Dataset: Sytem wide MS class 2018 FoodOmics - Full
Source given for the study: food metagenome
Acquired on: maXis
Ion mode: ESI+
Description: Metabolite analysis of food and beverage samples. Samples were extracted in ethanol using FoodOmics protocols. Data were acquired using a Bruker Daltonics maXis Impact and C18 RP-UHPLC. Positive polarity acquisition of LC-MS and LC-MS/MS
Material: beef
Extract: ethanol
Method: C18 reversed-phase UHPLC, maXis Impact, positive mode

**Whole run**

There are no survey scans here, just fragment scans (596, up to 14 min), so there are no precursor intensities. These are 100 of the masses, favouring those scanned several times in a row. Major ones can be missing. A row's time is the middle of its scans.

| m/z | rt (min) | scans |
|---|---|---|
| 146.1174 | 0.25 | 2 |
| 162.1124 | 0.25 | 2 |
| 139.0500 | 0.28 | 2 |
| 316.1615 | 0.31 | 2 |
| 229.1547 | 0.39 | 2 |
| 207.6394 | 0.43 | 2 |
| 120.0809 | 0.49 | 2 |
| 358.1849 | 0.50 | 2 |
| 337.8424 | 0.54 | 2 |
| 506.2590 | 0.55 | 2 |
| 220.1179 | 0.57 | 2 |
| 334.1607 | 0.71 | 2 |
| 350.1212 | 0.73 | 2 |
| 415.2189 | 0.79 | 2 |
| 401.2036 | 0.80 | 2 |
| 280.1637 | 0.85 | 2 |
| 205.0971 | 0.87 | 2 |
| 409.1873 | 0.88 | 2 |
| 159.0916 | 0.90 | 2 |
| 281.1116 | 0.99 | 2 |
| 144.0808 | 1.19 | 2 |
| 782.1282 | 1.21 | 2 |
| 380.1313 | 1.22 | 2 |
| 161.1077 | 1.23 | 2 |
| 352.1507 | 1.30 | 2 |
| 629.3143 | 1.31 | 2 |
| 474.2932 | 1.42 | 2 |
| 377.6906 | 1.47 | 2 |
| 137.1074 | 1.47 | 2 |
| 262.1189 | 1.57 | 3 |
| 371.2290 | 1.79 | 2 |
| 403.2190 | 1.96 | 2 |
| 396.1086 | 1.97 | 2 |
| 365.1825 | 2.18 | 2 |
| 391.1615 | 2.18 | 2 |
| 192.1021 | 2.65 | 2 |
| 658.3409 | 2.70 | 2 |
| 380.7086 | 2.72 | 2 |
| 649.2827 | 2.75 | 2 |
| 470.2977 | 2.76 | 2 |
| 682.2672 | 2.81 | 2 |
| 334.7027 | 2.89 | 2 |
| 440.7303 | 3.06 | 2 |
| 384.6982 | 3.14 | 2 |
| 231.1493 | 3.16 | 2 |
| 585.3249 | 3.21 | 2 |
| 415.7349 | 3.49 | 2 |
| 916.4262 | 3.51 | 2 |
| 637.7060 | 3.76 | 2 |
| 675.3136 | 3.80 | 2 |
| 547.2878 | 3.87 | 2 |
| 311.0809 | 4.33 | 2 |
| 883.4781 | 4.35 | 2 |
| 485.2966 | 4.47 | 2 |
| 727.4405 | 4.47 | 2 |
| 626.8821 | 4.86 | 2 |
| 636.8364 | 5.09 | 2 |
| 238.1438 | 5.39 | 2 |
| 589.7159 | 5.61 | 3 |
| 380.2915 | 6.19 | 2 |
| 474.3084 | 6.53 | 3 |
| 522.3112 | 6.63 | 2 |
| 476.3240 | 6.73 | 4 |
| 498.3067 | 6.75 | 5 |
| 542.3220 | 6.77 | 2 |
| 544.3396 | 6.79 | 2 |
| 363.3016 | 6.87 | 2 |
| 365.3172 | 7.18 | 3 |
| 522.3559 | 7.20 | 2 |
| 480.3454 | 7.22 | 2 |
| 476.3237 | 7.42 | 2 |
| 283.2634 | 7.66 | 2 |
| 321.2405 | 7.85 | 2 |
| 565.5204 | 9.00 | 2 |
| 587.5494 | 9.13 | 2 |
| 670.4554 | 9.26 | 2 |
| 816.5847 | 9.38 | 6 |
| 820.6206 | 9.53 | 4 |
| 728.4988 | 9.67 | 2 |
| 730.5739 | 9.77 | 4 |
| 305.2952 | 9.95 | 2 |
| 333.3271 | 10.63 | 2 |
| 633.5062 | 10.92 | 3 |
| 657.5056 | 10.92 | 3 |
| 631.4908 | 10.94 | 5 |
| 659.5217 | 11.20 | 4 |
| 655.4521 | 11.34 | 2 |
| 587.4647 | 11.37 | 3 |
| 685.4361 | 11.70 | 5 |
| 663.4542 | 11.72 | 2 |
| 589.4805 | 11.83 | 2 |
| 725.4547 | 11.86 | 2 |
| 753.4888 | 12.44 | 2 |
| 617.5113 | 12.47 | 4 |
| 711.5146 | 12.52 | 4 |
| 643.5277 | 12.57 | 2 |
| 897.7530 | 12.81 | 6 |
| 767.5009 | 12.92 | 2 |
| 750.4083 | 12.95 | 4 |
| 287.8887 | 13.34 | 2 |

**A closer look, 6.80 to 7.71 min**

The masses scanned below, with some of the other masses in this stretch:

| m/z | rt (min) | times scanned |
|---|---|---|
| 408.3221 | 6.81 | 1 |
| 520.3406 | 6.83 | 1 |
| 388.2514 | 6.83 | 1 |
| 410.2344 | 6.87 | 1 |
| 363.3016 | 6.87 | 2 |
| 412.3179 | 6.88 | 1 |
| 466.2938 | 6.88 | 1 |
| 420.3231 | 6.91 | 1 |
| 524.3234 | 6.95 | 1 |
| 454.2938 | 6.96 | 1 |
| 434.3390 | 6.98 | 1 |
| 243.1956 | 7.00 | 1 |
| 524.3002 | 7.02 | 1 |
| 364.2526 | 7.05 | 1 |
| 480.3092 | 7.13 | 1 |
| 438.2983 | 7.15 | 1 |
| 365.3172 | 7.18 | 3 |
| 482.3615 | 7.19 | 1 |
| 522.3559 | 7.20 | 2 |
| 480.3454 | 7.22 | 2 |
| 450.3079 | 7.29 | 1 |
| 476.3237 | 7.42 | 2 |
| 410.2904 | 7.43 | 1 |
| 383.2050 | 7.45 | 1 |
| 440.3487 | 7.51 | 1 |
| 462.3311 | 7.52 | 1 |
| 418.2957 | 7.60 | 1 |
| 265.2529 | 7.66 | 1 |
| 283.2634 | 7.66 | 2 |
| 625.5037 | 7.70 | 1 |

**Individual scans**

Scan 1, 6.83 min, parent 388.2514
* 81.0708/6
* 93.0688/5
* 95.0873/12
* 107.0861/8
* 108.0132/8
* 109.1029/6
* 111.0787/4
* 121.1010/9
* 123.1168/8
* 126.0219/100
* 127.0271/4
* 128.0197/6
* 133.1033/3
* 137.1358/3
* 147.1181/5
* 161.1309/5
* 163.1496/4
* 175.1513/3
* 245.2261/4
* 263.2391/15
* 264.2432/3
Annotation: Lipid FA 18:2 amide of taurine (C20H37NO4S, [M+H]+), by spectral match.
Annotated peaks:
- m/z 81.0708 C6H9+
- m/z 107.0861 C8H11+
- m/z 121.1010 C9H13+
- m/z 123.1168 C9H15+
- m/z 126.0219 C2H8NO3S+
- m/z 175.1513 C10H23S+
- m/z 245.2261 C18H29+

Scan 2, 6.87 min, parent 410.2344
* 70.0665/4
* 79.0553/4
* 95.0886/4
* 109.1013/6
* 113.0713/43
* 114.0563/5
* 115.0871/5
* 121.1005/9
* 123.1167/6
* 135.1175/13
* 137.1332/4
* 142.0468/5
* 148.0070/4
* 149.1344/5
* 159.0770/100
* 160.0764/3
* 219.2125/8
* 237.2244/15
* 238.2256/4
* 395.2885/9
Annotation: Elutes with scan 1, and together they fit one molecule, C20H37NO4S, as [M+H]+ there and [M+Na]+ here. The ion is then C20H37NNaO4S+.

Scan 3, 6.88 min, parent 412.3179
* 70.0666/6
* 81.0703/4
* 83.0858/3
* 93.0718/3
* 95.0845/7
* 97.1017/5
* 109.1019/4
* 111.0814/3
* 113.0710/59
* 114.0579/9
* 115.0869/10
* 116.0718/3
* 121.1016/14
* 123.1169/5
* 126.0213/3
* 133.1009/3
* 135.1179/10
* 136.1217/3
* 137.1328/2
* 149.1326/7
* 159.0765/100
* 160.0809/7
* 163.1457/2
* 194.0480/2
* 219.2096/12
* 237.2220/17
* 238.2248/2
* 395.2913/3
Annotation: A weak lead: FA 16:1 amide of citrulline, C22H41N3O4, [M+H]+. (p = 0.68).
Annotated peaks:
- m/z 97.1017 C7H13+
- m/z 109.1019 C8H13+
- m/z 113.0710 C5H9N2O+
- m/z 115.0869 C5H11N2O+
- m/z 121.1016 C9H13+
- m/z 123.1169 C9H15+
- m/z 135.1179 C10H15+
- m/z 149.1326 C11H17+
- m/z 159.0765 C6H11N2O3+
- m/z 237.2220 C16H29O+

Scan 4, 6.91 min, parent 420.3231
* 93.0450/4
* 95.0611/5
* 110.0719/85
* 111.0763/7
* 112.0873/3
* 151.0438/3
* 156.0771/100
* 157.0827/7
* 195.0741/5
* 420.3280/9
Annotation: A weak lead: FA 18:1 amide of histidine, C24H41N3O3, [M+H]+. (p = 0.53).
Annotated peaks:
- m/z 93.0450 C5H5N2+
- m/z 95.0611 C5H7N2+
- m/z 110.0719 C5H8N3+
- m/z 156.0771 C6H10N3O2+

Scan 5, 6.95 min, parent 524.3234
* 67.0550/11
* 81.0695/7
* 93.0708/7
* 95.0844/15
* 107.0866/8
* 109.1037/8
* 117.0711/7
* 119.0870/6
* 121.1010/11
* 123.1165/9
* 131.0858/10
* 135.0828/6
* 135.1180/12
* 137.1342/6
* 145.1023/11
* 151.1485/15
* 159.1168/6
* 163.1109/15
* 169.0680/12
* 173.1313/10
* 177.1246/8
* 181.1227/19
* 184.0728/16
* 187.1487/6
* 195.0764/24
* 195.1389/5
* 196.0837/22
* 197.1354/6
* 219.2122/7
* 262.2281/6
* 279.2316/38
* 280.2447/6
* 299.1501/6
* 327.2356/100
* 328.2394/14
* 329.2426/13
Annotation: By mass alone: 159.1168 C12H15+, 151.1485 C11H19+, 131.0858 C10H11+, 123.1165 C9H15+, 121.1010 C9H13+, 93.0708 C7H9+, 81.0695 C6H9+, 67.0550 C5H7+.

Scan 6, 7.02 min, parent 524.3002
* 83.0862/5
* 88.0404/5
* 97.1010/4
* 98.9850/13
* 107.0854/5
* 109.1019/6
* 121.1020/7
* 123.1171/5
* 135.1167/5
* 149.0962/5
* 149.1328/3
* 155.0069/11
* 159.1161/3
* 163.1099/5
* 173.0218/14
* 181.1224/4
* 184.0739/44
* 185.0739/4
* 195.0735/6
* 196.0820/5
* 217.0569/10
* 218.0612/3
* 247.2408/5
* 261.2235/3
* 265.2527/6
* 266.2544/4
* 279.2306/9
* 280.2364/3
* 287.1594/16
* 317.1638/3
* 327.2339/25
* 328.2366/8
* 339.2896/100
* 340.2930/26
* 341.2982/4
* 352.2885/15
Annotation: A weak lead: LPS 18:1, C24H46NO9P, [M+H]+. (p = 0.55).
Annotated peaks:
- m/z 83.0862 C6H11+
- m/z 98.9850 H4O4P+
- m/z 107.0854 C8H11+
- m/z 109.1019 C8H13+
- m/z 121.1020 C9H13+
- m/z 123.1171 C9H15+
- m/z 135.1167 C10H15+
- m/z 149.0962 C10H13O+
- m/z 173.0218 C3H10O6P+
- m/z 181.1224 C11H17O2+
- m/z 184.0739 C5H15NO4P+
- m/z 196.0820 C6H14NO6+
- m/z 265.2527 C18H33O+
- m/z 339.2896 C21H39O3+

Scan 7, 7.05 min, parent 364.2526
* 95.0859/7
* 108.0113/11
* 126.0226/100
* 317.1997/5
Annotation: [M+H]+ of C18H37NO4S; a weak lead is Tau-C16:0, CCCCCCCCCCCCCCCC(=O)NCCS(=O)(=O)O or something close to it. (p = 0.65).
Annotated peaks:
- m/z 95.0859 C7H11+
- m/z 108.0113 C2H6NO2S+
- m/z 126.0226 C2H8NO3S+

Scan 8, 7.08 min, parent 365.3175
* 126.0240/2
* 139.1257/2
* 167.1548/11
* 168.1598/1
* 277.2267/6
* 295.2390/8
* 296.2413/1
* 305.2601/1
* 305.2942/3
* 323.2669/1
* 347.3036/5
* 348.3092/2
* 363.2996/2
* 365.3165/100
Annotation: Ion formula C22H41N2O2+; adduct and structure open. (p = 0.98).
Annotated peaks:
- m/z 167.1548 C10H19N2+
- m/z 277.2267 C17H29N2O+
- m/z 295.2390 C17H31N2O2+
- m/z 305.2601 C19H33N2O+
- m/z 305.2942 C20H37N2+
- m/z 365.3165 C22H41N2O2+ (precursor)

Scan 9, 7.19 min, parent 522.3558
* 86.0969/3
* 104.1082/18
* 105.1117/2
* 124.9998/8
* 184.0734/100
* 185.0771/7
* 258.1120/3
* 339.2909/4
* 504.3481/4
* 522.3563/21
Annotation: LPC 18:1, C26H52NO7P, [M+H]+; lysophosphatidylcholine by its class-specific fragments. Double-bond position and branching are not determined.
Annotated peaks:
- m/z 124.9998 C2H6O4P+
- m/z 184.0734 C5H15NO4P+
- m/z 522.3563 C26H53NO7P+ (precursor)

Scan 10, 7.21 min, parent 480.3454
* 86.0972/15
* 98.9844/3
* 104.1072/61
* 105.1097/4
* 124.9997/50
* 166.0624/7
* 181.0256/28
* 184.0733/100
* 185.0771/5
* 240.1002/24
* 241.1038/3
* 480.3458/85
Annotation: Ion formula C24H51NO6P+; adduct and structure open. (p = 1.00).
Annotated peaks:
- m/z 86.0972 C5H12N+
- m/z 104.1072 C5H14NO+
- m/z 124.9997 C2H6O4P+
- m/z 166.0624 C5H13NO3P+
- m/z 181.0256 C5H10O5P+
- m/z 184.0733 C5H15NO4P+
- m/z 240.1002 C8H19NO5P+
- m/z 480.3458 C24H51NO6P+ (precursor)

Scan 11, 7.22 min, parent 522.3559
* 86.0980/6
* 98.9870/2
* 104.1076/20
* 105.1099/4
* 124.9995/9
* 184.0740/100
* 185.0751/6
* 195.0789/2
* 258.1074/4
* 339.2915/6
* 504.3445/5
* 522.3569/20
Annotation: Level 3: LPC 18:1 | C26H52NO7P | [M+H]+.
Annotated peaks:
- m/z 104.1076 C5H14NO+
- m/z 124.9995 C2H6O4P+
- m/z 184.0740 C5H15NO4P+
- m/z 504.3445 C26H51NO6P+
- m/z 522.3569 C26H53NO7P+ (precursor)

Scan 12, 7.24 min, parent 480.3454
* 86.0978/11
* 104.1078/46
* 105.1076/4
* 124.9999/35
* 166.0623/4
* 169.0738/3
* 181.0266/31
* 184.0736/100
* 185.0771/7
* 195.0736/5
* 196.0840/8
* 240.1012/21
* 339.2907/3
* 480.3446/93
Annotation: Ion formula C24H51NO6P+; adduct and structure open. (p = 1.00).
Annotated peaks:
- m/z 104.1078 C5H14NO+
- m/z 124.9999 C2H6O4P+
- m/z 181.0266 C5H10O5P+
- m/z 184.0736 C5H15NO4P+
- m/z 480.3446 C24H51NO6P+ (precursor)

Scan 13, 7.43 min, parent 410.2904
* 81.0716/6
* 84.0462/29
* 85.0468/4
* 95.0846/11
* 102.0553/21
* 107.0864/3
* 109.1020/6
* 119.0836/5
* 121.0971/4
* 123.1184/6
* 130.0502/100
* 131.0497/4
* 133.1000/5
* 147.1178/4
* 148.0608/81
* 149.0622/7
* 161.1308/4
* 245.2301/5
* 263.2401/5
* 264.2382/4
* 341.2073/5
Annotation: Best ion formula, uncertain: C23H40NO5+. This ion alone may not settle the call. (p = 0.61).
Annotated peaks:
- m/z 102.0553 C4H8NO2+
- m/z 109.1020 C8H13+
- m/z 130.0502 C5H8NO3+
- m/z 131.0497 C9H7O+
- m/z 147.1178 C11H15+
- m/z 148.0608 C5H10NO4+

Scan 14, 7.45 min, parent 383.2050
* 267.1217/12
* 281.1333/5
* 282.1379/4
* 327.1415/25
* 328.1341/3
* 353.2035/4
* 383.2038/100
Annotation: [M+Na]+ of C18H32O7, probably Tributyl citrate, CCCCOC(=O)CC(O)(CC(=O)OCCCC)C(=O)OCCCC. (p = 0.85). Likely class: Carboxylic acids and derivatives.
Chance of each structure for C18H32O7 [M+Na]+:
- Tributyl citrate, CCCCOC(=O)CC(O)(CC(=O)OCCCC)C(=O)OCCCC: 0.85
- tris(2-methylpropyl) 2-hydroxypropane-1,2,3-tricarboxylate, CC(C)COC(=O)CC(O)(CC(=O)OCC(C)C)C(=O)OCC(C)C: 0.06
- other: 0.09
Annotated peaks:
- m/z 267.1217 C12H20NaO5+
- m/z 327.1415 C14H24NaO7+
- m/z 383.2038 C18H32NaO7+ (precursor)

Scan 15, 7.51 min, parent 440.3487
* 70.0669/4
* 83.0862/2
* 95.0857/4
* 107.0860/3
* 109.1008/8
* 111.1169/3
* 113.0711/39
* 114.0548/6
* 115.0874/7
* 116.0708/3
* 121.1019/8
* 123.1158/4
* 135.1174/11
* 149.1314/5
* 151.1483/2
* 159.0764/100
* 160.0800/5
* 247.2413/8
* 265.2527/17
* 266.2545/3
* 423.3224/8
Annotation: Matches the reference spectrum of FA 18:1 amide of citrulline: C24H45N3O4, ion [M+H]+. Double-bond position and branching are not determined.
Annotated peaks:
- m/z 83.0862 C6H11+
- m/z 95.0857 C7H11+
- m/z 107.0860 C8H11+
- m/z 109.1008 C8H13+
- m/z 111.1169 C8H15+
- m/z 113.0711 C5H9N2O+
- m/z 114.0548 C5H8NO2+
- m/z 115.0874 C5H11N2O+
- m/z 116.0708 C5H10NO2+
- m/z 121.1019 C9H13+
- m/z 135.1174 C10H15+
- m/z 151.1483 C11H19+
- m/z 159.0764 C6H11N2O3+
- m/z 247.2413 C18H31+
- m/z 265.2527 C18H33O+
- m/z 423.3224 C24H43N2O4+

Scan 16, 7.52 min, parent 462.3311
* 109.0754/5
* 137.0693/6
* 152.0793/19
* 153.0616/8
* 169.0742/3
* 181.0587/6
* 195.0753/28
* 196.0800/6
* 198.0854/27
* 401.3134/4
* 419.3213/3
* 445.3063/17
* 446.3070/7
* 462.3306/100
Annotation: Appears at about the same time as scan 15, and together they fit one molecule, C24H45N3O4, as [M+H]+ there and [M+Na]+ here. The ion is then C24H45N3NaO4+.
Annotated peaks:
- m/z 109.0754 C6H9N2+
- m/z 137.0693 C5H10N2NaO+
- m/z 152.0793 C5H11N3NaO+
- m/z 181.0587 C6H10N2NaO3+
- m/z 198.0854 C6H13N3NaO3+
- m/z 401.3134 C23H42N2NaO2+
- m/z 445.3063 C24H42N2NaO4+
- m/z 462.3306 C24H45N3NaO4+ (precursor)

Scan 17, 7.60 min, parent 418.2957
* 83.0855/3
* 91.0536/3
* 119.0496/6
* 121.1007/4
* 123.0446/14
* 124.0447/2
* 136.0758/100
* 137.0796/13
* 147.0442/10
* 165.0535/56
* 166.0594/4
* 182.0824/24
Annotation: Likely formula C25H39NO4 ([M+H]+, ion C25H40NO4+). (p = 0.96).
Annotated peaks:
- m/z 119.0496 C8H7O+
- m/z 123.0446 C7H7O2+
- m/z 136.0758 C8H10NO+
- m/z 147.0442 C9H7O2+
- m/z 182.0824 C9H12NO3+

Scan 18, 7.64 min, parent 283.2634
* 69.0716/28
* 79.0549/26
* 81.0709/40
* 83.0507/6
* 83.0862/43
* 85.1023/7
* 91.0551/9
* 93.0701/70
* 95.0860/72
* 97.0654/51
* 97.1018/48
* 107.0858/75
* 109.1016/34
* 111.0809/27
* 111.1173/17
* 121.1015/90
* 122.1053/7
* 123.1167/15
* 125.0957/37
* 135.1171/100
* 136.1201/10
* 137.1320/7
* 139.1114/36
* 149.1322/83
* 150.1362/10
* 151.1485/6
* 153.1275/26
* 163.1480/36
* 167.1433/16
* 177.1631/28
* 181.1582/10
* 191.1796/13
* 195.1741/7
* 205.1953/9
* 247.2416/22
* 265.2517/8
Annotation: Ion formula C18H35O2+; adduct and structure open. (p = 1.00). Likely class: Fatty Acyls.
Annotated peaks:
- m/z 79.0549 C6H7+
- m/z 81.0709 C6H9+
- m/z 83.0862 C6H11+
- m/z 85.1023 C6H13+
- m/z 91.0551 C7H7+
- m/z 93.0701 C7H9+
- m/z 95.0860 C7H11+
- m/z 97.0654 C6H9O+
- m/z 97.1018 C7H13+
- m/z 107.0858 C8H11+
- m/z 109.1016 C8H13+
- m/z 111.0809 C7H11O+
- m/z 111.1173 C8H15+
- m/z 121.1015 C9H13+
- m/z 123.1167 C9H15+
- m/z 125.0957 C8H13O+
- m/z 135.1171 C10H15+
- m/z 137.1320 C10H17+
- m/z 139.1114 C9H15O+
- m/z 149.1322 C11H17+
- m/z 151.1485 C11H19+
- m/z 153.1275 C10H17O+
- m/z 167.1433 C11H19O+
- m/z 181.1582 C12H21O+
- m/z 195.1741 C13H23O+
- m/z 205.1953 C15H25+
- m/z 247.2416 C18H31+

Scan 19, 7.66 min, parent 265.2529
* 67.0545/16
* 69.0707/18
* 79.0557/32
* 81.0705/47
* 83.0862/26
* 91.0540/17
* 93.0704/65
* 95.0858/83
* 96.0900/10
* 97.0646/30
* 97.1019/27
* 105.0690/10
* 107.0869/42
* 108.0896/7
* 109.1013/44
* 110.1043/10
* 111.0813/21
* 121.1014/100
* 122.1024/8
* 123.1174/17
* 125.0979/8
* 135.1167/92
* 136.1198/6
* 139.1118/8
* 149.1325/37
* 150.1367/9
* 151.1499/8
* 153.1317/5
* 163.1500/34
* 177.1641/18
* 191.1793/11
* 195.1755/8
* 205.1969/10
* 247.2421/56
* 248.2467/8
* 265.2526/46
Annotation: Ion formula C18H33O+; adduct and structure open. (p = 1.00).
Annotated peaks:
- m/z 67.0545 C5H7+
- m/z 69.0707 C5H9+
- m/z 81.0705 C6H9+
- m/z 83.0862 C6H11+
- m/z 91.0540 C7H7+
- m/z 93.0704 C7H9+
- m/z 95.0858 C7H11+
- m/z 97.0646 C6H9O+
- m/z 97.1019 C7H13+
- m/z 109.1013 C8H13+
- m/z 111.0813 C7H11O+
- m/z 121.1014 C9H13+
- m/z 123.1174 C9H15+
- m/z 135.1167 C10H15+
- m/z 139.1118 C9H15O+
- m/z 149.1325 C11H17+
- m/z 177.1641 C13H21+
- m/z 191.1793 C14H23+
- m/z 195.1755 C13H23O+
- m/z 247.2421 C18H31+
- m/z 265.2526 C18H33O+ (precursor)

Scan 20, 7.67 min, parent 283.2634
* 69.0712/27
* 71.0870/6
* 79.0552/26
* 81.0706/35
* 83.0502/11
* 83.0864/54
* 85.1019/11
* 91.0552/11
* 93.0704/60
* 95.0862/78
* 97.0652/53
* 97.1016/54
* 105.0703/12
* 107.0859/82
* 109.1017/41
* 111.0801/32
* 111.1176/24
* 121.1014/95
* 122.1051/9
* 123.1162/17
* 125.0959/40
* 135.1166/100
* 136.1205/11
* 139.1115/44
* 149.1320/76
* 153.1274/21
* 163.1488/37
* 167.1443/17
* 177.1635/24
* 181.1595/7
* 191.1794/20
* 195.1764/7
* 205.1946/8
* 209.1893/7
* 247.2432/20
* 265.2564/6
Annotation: Ion formula C18H35O2+; adduct and structure open. (p = 1.00).
Annotated peaks:
- m/z 79.0552 C6H7+
- m/z 81.0706 C6H9+
- m/z 83.0502 C5H7O+
- m/z 83.0864 C6H11+
- m/z 85.1019 C6H13+
- m/z 91.0552 C7H7+
- m/z 93.0704 C7H9+
- m/z 95.0862 C7H11+
- m/z 97.0652 C6H9O+
- m/z 97.1016 C7H13+
- m/z 105.0703 C8H9+
- m/z 107.0859 C8H11+
- m/z 109.1017 C8H13+
- m/z 111.0801 C7H11O+
- m/z 111.1176 C8H15+
- m/z 121.1014 C9H13+
- m/z 123.1162 C9H15+
- m/z 125.0959 C8H13O+
- m/z 135.1166 C10H15+
- m/z 139.1115 C9H15O+
- m/z 149.1320 C11H17+
- m/z 153.1274 C10H17O+
- m/z 167.1443 C11H19O+
- m/z 181.1595 C12H21O+
- m/z 205.1946 C15H25+
- m/z 209.1893 C14H25O+
- m/z 247.2432 C18H31+

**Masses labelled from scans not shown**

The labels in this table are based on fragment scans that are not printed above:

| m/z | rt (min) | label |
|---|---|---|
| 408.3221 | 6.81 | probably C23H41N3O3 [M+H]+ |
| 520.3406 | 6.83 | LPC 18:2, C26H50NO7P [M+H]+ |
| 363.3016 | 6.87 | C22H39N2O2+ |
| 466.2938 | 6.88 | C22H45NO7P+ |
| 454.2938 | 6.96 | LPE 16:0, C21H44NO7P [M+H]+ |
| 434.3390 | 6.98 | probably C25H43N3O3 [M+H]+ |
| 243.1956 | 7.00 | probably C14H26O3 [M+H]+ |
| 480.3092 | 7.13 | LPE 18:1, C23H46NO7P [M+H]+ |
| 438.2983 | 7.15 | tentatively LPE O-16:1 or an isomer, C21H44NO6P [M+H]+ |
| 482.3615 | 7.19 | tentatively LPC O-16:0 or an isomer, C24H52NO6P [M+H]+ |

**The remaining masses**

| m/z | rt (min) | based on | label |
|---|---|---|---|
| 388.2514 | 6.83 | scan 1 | putatively FA 18:2 amide of taurine, C20H37NO4S [M+H]+ |
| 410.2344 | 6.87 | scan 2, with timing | probably [M+Na]+ of the molecule that gives 388.2514 (putatively FA 18:2 amide of taurine) |
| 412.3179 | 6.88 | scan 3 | tentatively FA 16:1 amide of citrulline, C22H41N3O4 [M+H]+ |
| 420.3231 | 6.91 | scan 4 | tentatively FA 18:1 amide of histidine, C24H41N3O3 [M+H]+ |
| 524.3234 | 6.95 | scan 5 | unlabelled |
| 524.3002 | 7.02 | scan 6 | tentatively LPS 18:1, C24H46NO9P [M+H]+ |
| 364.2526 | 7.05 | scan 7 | tentatively Tau-C16:0 or an isomer, C18H37NO4S [M+H]+ |
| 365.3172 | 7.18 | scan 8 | C22H41N2O2+ |
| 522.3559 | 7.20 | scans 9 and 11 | LPC 18:1, C26H52NO7P [M+H]+ |
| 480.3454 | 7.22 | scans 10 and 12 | C24H51NO6P+ |
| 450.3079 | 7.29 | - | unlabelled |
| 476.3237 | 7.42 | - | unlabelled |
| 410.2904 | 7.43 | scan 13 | tentatively C23H40NO5+ |
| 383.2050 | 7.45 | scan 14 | likely Tributyl citrate, C18H32O7 [M+Na]+, usually a lab contaminant |
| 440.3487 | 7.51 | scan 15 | putatively FA 18:1 amide of citrulline, C24H45N3O4 [M+H]+ |
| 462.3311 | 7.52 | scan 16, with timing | probably [M+Na]+ of the molecule that gives 440.3487 (putatively FA 18:1 amide of citrulline) |
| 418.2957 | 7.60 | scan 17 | probably C25H39NO4 [M+H]+ |
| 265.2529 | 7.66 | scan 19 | C18H33O+ |
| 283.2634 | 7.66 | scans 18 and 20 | C18H35O2+ |
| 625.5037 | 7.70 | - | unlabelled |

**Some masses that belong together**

- At 6.83 min, 2 masses probably come from one molecule, putatively FA 18:2 amide of taurine (C20H37NO4S): 388.2514 [M+H]+ and 410.2344 [M+Na]+.
- At 7.51 min, 2 masses probably come from one molecule, putatively FA 18:1 amide of citrulline (C24H45N3O4): 440.3487 [M+H]+ and 462.3311 [M+Na]+.